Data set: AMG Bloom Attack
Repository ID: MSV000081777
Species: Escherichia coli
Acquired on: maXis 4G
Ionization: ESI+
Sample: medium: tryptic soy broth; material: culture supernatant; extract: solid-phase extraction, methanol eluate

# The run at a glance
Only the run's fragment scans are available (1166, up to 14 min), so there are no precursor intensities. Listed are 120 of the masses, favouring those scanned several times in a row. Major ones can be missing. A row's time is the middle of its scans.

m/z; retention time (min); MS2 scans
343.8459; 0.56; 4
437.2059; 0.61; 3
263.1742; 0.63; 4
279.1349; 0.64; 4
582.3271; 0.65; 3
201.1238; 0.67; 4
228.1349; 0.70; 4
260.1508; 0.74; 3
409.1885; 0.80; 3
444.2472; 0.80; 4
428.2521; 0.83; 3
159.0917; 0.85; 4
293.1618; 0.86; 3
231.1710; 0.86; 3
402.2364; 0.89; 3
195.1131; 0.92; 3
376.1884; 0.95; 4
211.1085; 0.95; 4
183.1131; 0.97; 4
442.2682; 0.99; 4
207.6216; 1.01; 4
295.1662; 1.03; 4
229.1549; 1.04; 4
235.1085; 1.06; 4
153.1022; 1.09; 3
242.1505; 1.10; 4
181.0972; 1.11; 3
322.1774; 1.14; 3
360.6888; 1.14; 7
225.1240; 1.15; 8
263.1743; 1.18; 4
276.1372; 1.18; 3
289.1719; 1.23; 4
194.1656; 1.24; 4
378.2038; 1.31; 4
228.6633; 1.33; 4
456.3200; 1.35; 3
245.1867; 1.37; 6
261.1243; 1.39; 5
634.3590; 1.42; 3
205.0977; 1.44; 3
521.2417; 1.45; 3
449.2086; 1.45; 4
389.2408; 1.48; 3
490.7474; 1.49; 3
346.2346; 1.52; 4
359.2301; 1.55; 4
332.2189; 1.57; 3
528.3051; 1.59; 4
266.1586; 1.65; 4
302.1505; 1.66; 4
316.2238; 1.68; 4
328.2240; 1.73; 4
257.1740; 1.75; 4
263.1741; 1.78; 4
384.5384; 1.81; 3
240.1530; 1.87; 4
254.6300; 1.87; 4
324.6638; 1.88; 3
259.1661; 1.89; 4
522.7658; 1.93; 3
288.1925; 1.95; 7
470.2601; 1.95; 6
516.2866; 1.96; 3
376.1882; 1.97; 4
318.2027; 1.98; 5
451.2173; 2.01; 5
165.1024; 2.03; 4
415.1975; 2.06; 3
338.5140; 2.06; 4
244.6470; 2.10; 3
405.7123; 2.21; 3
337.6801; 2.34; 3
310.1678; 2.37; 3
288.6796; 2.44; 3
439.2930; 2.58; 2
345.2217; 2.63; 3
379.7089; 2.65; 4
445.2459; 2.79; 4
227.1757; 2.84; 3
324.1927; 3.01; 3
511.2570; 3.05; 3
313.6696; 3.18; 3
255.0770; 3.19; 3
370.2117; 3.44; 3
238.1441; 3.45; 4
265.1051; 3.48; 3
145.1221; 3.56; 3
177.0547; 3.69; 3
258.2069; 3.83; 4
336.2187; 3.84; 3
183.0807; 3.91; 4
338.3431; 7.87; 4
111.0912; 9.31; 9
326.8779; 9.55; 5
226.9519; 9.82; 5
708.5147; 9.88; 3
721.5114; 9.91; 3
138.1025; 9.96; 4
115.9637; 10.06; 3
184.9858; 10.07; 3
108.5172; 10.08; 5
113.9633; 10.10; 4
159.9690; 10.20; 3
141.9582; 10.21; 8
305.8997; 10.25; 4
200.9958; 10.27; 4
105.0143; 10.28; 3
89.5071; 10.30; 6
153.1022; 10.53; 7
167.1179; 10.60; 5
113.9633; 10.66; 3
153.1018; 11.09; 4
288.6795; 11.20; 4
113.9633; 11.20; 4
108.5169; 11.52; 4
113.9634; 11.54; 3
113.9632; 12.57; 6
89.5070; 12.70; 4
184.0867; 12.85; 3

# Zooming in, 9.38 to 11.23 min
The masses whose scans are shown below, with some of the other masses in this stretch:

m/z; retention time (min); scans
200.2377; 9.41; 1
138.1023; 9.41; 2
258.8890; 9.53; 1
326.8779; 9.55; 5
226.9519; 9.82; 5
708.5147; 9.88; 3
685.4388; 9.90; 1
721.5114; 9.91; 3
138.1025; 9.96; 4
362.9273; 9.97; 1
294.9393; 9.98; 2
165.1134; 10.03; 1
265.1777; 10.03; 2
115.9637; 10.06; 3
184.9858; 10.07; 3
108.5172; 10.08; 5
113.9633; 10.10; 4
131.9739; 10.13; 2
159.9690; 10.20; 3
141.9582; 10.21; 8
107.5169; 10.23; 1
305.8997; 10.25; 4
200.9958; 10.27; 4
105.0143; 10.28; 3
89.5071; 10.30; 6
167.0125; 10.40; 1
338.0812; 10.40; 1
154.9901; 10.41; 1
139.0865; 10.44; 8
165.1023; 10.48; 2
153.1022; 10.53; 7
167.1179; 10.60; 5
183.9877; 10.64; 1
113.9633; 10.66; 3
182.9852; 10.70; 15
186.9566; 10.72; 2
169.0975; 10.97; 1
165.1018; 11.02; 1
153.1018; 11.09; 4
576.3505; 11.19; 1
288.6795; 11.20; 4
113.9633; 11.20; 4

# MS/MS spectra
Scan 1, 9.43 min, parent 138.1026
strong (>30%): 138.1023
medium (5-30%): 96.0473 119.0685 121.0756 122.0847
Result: C7H12N3+; most likely C7H11N3 as [M+H]+. No structure assigned. Confidence 0.93.
Candidates for C7H11N3 [M+H]+, with the chance of each: (4,5-dimethyl-2-pyridinyl)hydrazine, Cc1cnc(NN)cc1C 0.10; 6-hydrazinyl-2-methylcyclohexa-2,4-dien-1-imine, CC1=CC=CC(NN)C1=N 0.05; other 0.85
Fragment ions: 121.0756 C7H9N2+ (NH3 lost); 138.1023 precursor

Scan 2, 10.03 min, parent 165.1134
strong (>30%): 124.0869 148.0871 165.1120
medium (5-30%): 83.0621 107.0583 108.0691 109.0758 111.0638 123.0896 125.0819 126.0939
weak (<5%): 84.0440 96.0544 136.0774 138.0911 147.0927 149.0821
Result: The ion is C8H13N4+. Confidence 1.00.
Fragment ions: 109.0758 C6H9N2+ (C2H4N2 lost); 124.0869 C6H10N3+ (C2H3N lost); 125.0819 C5H9N4+ (C3H4 lost); 148.0871 C8H10N3+ (NH3 lost); 149.0821 C7H9N4+ (CH4 lost); 165.1120 precursor

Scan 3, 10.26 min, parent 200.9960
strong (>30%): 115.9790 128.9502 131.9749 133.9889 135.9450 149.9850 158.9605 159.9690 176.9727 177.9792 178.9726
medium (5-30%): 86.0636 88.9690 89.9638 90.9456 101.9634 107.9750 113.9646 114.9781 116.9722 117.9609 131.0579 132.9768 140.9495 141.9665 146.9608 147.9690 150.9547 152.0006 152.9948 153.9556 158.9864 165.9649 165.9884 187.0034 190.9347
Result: Likely inorganic or metal-containing ion. Confidence 0.80.

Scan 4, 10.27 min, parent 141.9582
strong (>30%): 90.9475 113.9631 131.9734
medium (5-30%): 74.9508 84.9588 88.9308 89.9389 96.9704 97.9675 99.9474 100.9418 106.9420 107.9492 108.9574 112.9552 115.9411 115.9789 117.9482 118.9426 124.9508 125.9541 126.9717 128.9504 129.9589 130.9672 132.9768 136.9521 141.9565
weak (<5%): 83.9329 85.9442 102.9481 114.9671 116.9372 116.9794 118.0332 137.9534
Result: Likely inorganic or metal-containing ion. Confidence 0.80.

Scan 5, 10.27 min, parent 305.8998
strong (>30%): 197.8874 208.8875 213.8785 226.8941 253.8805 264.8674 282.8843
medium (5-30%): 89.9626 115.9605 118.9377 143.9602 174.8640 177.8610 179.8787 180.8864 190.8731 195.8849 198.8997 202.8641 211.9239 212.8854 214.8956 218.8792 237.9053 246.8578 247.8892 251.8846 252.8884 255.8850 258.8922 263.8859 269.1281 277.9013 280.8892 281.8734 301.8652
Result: Likely inorganic or metal-containing ion. A better scan would help confirm this. Confidence 0.77.

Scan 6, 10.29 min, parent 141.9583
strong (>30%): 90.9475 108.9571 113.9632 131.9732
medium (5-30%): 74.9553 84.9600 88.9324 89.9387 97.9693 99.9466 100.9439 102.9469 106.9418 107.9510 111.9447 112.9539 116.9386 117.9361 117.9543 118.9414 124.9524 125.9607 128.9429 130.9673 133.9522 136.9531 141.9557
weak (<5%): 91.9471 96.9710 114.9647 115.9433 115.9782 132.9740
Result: Likely inorganic or metal-containing ion. Confidence 0.80.

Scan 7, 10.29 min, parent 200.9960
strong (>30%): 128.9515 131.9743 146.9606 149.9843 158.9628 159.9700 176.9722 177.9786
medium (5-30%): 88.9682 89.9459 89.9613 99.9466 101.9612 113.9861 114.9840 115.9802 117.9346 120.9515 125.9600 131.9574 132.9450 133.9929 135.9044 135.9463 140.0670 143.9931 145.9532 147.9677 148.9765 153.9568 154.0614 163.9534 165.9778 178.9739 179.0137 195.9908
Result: Likely inorganic or metal-containing ion. Confidence 0.80.

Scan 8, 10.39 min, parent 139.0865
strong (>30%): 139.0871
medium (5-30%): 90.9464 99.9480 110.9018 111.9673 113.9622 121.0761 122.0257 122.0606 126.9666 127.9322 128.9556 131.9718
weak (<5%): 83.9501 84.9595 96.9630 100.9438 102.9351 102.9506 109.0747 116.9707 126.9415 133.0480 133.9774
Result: Best ion formula, uncertain: C7H11N2O+.

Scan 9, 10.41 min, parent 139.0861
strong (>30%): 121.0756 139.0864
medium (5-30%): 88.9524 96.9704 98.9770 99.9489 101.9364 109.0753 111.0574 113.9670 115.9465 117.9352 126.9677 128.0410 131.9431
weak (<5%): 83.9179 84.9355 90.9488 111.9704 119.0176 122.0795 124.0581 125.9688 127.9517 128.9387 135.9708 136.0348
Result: Best ion formula, uncertain: C7H11N2O+.

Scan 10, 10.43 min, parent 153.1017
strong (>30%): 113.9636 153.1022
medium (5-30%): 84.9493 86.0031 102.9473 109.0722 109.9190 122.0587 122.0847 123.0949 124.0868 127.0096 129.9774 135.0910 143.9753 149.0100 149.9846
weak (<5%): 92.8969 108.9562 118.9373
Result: Best ion formula, uncertain: C8H13N2O+. A better scan would help confirm this.

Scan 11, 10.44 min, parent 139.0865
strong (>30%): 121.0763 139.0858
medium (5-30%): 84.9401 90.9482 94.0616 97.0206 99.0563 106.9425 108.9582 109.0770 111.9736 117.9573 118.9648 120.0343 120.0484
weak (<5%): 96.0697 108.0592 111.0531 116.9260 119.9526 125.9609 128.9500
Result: C7H11N2O+; most likely C7H10N2O as [M+H]+. No structure assigned.

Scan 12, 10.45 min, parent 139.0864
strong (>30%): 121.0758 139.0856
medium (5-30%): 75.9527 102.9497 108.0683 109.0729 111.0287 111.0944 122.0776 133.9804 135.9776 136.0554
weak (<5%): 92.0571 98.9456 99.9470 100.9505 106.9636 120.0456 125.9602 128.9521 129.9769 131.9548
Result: C7H11N2O+; most likely C7H10N2O as [M+H]+. No structure assigned. Confidence 0.72.
Candidates for C7H10N2O [M+H]+, with the chance of each: 2-(4,5-dihydro-1H-imidazol-2-yl)but-3-enal, C=CC(C=O)C1=NCCN1 0.06; 3-(2-methyl-1H-imidazol-5-yl)prop-2-en-1-ol, Cc1ncc(C=CCO)[nH]1 0.04; 2-(2-ethenyl-1H-imidazol-5-yl)ethanol, C=Cc1ncc(CCO)[nH]1 0.04; other 0.86
Fragment ions: 121.0758 C7H9N2+ (H2O lost); 139.0856 precursor

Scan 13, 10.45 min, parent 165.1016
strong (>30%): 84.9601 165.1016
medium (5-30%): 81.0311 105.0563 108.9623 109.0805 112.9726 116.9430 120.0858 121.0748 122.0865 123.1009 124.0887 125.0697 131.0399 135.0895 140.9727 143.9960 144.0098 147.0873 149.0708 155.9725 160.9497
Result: Best ion formula, uncertain: C9H13N2O+. A better scan would help confirm this.

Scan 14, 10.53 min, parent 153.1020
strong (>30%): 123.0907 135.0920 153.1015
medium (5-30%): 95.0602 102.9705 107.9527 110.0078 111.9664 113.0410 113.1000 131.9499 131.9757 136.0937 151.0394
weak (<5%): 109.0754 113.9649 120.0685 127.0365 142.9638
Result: C8H13N2O+; most likely C8H12N2O as [M+H]+. No structure assigned. Confidence 0.81.
Candidates for C8H12N2O [M+H]+, with the chance of each: 4,5,6,7-tetrahydro-1H-benzimidazol-4-ylmethanol, OCC1CCCc2[nH]cnc21 0.07; CCc1nc(CO)cnc1C (in silico) 0.03; other 0.90
Fragment ions: 95.0602 C5H7N2+ (C3H6O lost); 109.0754 C6H9N2+ (C2H4O lost); 123.0907 C7H11N2+ (CH2O lost); 135.0920 C8H11N2+ (H2O lost); 153.1015 precursor

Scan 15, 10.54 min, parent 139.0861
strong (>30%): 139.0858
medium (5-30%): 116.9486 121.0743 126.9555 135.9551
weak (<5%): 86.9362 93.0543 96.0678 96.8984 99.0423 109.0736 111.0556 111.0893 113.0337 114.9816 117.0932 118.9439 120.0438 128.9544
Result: Best ion formula, uncertain: C7H11N2O+.

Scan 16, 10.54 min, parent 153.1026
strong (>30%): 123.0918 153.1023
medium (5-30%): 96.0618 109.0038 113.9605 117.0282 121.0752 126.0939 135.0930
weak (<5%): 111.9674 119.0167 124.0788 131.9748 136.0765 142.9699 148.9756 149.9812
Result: C8H13N2O+; most likely C8H12N2O as [M+H]+. No structure assigned. Confidence 0.87.
Fragment ions: 121.0752 C7H9N2+ (CH4O lost); 123.0918 C7H11N2+ (CH2O lost); 135.0930 C8H11N2+ (H2O lost); 136.0765 C8H10NO+ (NH3 lost); 153.1023 precursor

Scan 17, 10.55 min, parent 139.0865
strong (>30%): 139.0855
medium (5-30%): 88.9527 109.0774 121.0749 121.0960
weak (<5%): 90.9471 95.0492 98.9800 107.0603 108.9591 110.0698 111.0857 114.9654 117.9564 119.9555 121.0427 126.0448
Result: C7H11N2O+; most likely C7H10N2O as [M+H]+. No structure assigned.

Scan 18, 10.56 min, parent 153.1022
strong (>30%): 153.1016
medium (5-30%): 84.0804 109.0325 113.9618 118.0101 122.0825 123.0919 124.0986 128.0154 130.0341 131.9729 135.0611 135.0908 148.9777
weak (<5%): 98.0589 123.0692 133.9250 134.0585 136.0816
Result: Best ion formula, uncertain: C8H13N2O+. Confidence 0.81.
Candidates for C8H12N2O [M+H]+, with the chance of each: 2,4-dimethyl-1,4,6,7-tetrahydropyrano[3,4-d]imidazole, Cc1nc2c([nH]1)CCOC2C 0.15; Cc1cnc(CCO)c(C)n1 (in silico) 0.04; CCc1cnc(CCO)cn1 (in silico) 0.03; other 0.78
Fragment ions: 84.0804 C5H10N+ (C3H3NO lost); 98.0589 C5H8NO+ (C3H5N lost); 123.0919 C7H11N2+ (CH2O lost); 135.0908 C8H11N2+ (H2O lost); 153.1016 precursor

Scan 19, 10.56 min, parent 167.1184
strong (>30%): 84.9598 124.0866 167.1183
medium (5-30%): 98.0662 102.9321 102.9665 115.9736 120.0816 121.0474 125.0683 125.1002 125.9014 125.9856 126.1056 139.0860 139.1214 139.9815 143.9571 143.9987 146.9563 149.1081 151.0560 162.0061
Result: Best ion formula, uncertain: C9H15N2O+. A better scan would help confirm this.

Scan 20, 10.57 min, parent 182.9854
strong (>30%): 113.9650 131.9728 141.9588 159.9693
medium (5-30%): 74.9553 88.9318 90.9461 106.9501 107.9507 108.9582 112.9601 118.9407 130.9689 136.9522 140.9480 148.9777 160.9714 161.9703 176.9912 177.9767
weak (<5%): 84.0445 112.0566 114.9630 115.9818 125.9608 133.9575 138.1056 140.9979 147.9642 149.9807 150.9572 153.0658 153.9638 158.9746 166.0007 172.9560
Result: Likely inorganic or metal-containing ion. Confidence 0.80.

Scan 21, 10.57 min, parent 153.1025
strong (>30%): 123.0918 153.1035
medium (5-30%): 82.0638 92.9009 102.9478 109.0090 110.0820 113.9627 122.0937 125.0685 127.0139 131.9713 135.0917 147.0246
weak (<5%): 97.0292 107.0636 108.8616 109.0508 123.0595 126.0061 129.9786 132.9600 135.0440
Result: Best ion formula, uncertain: C8H13N2O+.

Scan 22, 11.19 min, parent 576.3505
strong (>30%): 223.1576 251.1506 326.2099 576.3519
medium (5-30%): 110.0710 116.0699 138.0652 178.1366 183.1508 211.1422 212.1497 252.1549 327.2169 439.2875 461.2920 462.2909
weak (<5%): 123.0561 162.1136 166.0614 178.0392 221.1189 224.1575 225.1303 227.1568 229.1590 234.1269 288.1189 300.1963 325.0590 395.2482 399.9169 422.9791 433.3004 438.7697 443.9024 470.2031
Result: C28H46N7O6+; most likely C28H45N7O6 as [M+H]+. No structure assigned. Confidence 0.96.
Candidates for C28H45N7O6 [M+H]+, with the chance of each: CC(C)CC(NC(=O)C1CCCN1C(=O)C(CC(C)C)NC(=O)C(N)Cc1cnc[nH]1)C(=O)N1CCCC1C(=O)O 0.13; CCC(C)C(NC(=O)C1CCCN1C(=O)C(NC(=O)C(N)Cc1cnc[nH]1)C(C)CC)C(=O)N1CCCC1C(=O)O (in silico) 0.04; CCC(C)C(NC(=O)C(N)Cc1cnc[nH]1)C(=O)N1CCCC1C(=O)NC(CC(C)C)C(=O)N1CCCC1C(=O)O (in silico) 0.03; other 0.80
Fragment ions: 110.0710 C5H8N3+; 116.0699 C5H10NO2+; 123.0561 C6H7N2O+; 138.0652 C6H8N3O+; 183.1508 C10H19N2O+; 212.1497 C9H18N5O+; 221.1189 C13H17O3+; 229.1590 C16H21O+; 234.1269 C17H16N+; 439.2875 C22H39N4O5+ (C6H7N3O lost); 462.2909 C25H40N3O5+ (C3H6N4O lost); 576.3519 precursor

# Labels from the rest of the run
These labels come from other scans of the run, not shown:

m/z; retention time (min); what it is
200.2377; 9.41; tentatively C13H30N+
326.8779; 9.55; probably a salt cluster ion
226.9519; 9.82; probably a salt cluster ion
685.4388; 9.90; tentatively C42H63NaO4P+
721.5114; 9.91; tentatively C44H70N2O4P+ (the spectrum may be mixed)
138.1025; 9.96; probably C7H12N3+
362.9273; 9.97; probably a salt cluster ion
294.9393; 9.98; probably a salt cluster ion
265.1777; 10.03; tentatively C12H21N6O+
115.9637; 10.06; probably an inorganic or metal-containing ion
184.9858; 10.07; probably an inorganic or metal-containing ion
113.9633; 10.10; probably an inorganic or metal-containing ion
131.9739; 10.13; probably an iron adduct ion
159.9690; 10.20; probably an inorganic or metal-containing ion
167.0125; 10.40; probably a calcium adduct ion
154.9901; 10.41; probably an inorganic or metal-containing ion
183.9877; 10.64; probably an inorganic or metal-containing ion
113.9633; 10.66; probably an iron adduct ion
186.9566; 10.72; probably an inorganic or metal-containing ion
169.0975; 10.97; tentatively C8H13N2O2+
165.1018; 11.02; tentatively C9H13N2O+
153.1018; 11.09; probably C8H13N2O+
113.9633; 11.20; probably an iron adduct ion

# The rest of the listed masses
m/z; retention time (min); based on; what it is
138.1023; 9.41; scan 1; probably C7H11N3 [M+H]+
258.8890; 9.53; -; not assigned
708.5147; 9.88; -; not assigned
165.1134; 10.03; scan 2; C8H13N4+
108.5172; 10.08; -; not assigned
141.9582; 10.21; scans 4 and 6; probably an inorganic or metal-containing ion
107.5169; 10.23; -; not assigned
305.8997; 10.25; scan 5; probably an inorganic or metal-containing ion
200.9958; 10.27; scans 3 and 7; probably an inorganic or metal-containing ion
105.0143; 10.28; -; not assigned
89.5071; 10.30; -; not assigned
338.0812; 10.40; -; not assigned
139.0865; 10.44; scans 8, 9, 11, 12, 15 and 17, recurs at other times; probably C7H10N2O [M+H]+ (perhaps background, or a peak's tail)
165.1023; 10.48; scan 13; tentatively C9H13N2O+
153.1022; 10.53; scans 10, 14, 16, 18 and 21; probably C8H12N2O [M+H]+
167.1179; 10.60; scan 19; tentatively C9H15N2O+
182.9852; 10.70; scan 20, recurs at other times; probably an inorganic or metal-containing ion (perhaps background, or a peak's tail)
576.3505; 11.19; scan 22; probably C28H45N7O6 [M+H]+
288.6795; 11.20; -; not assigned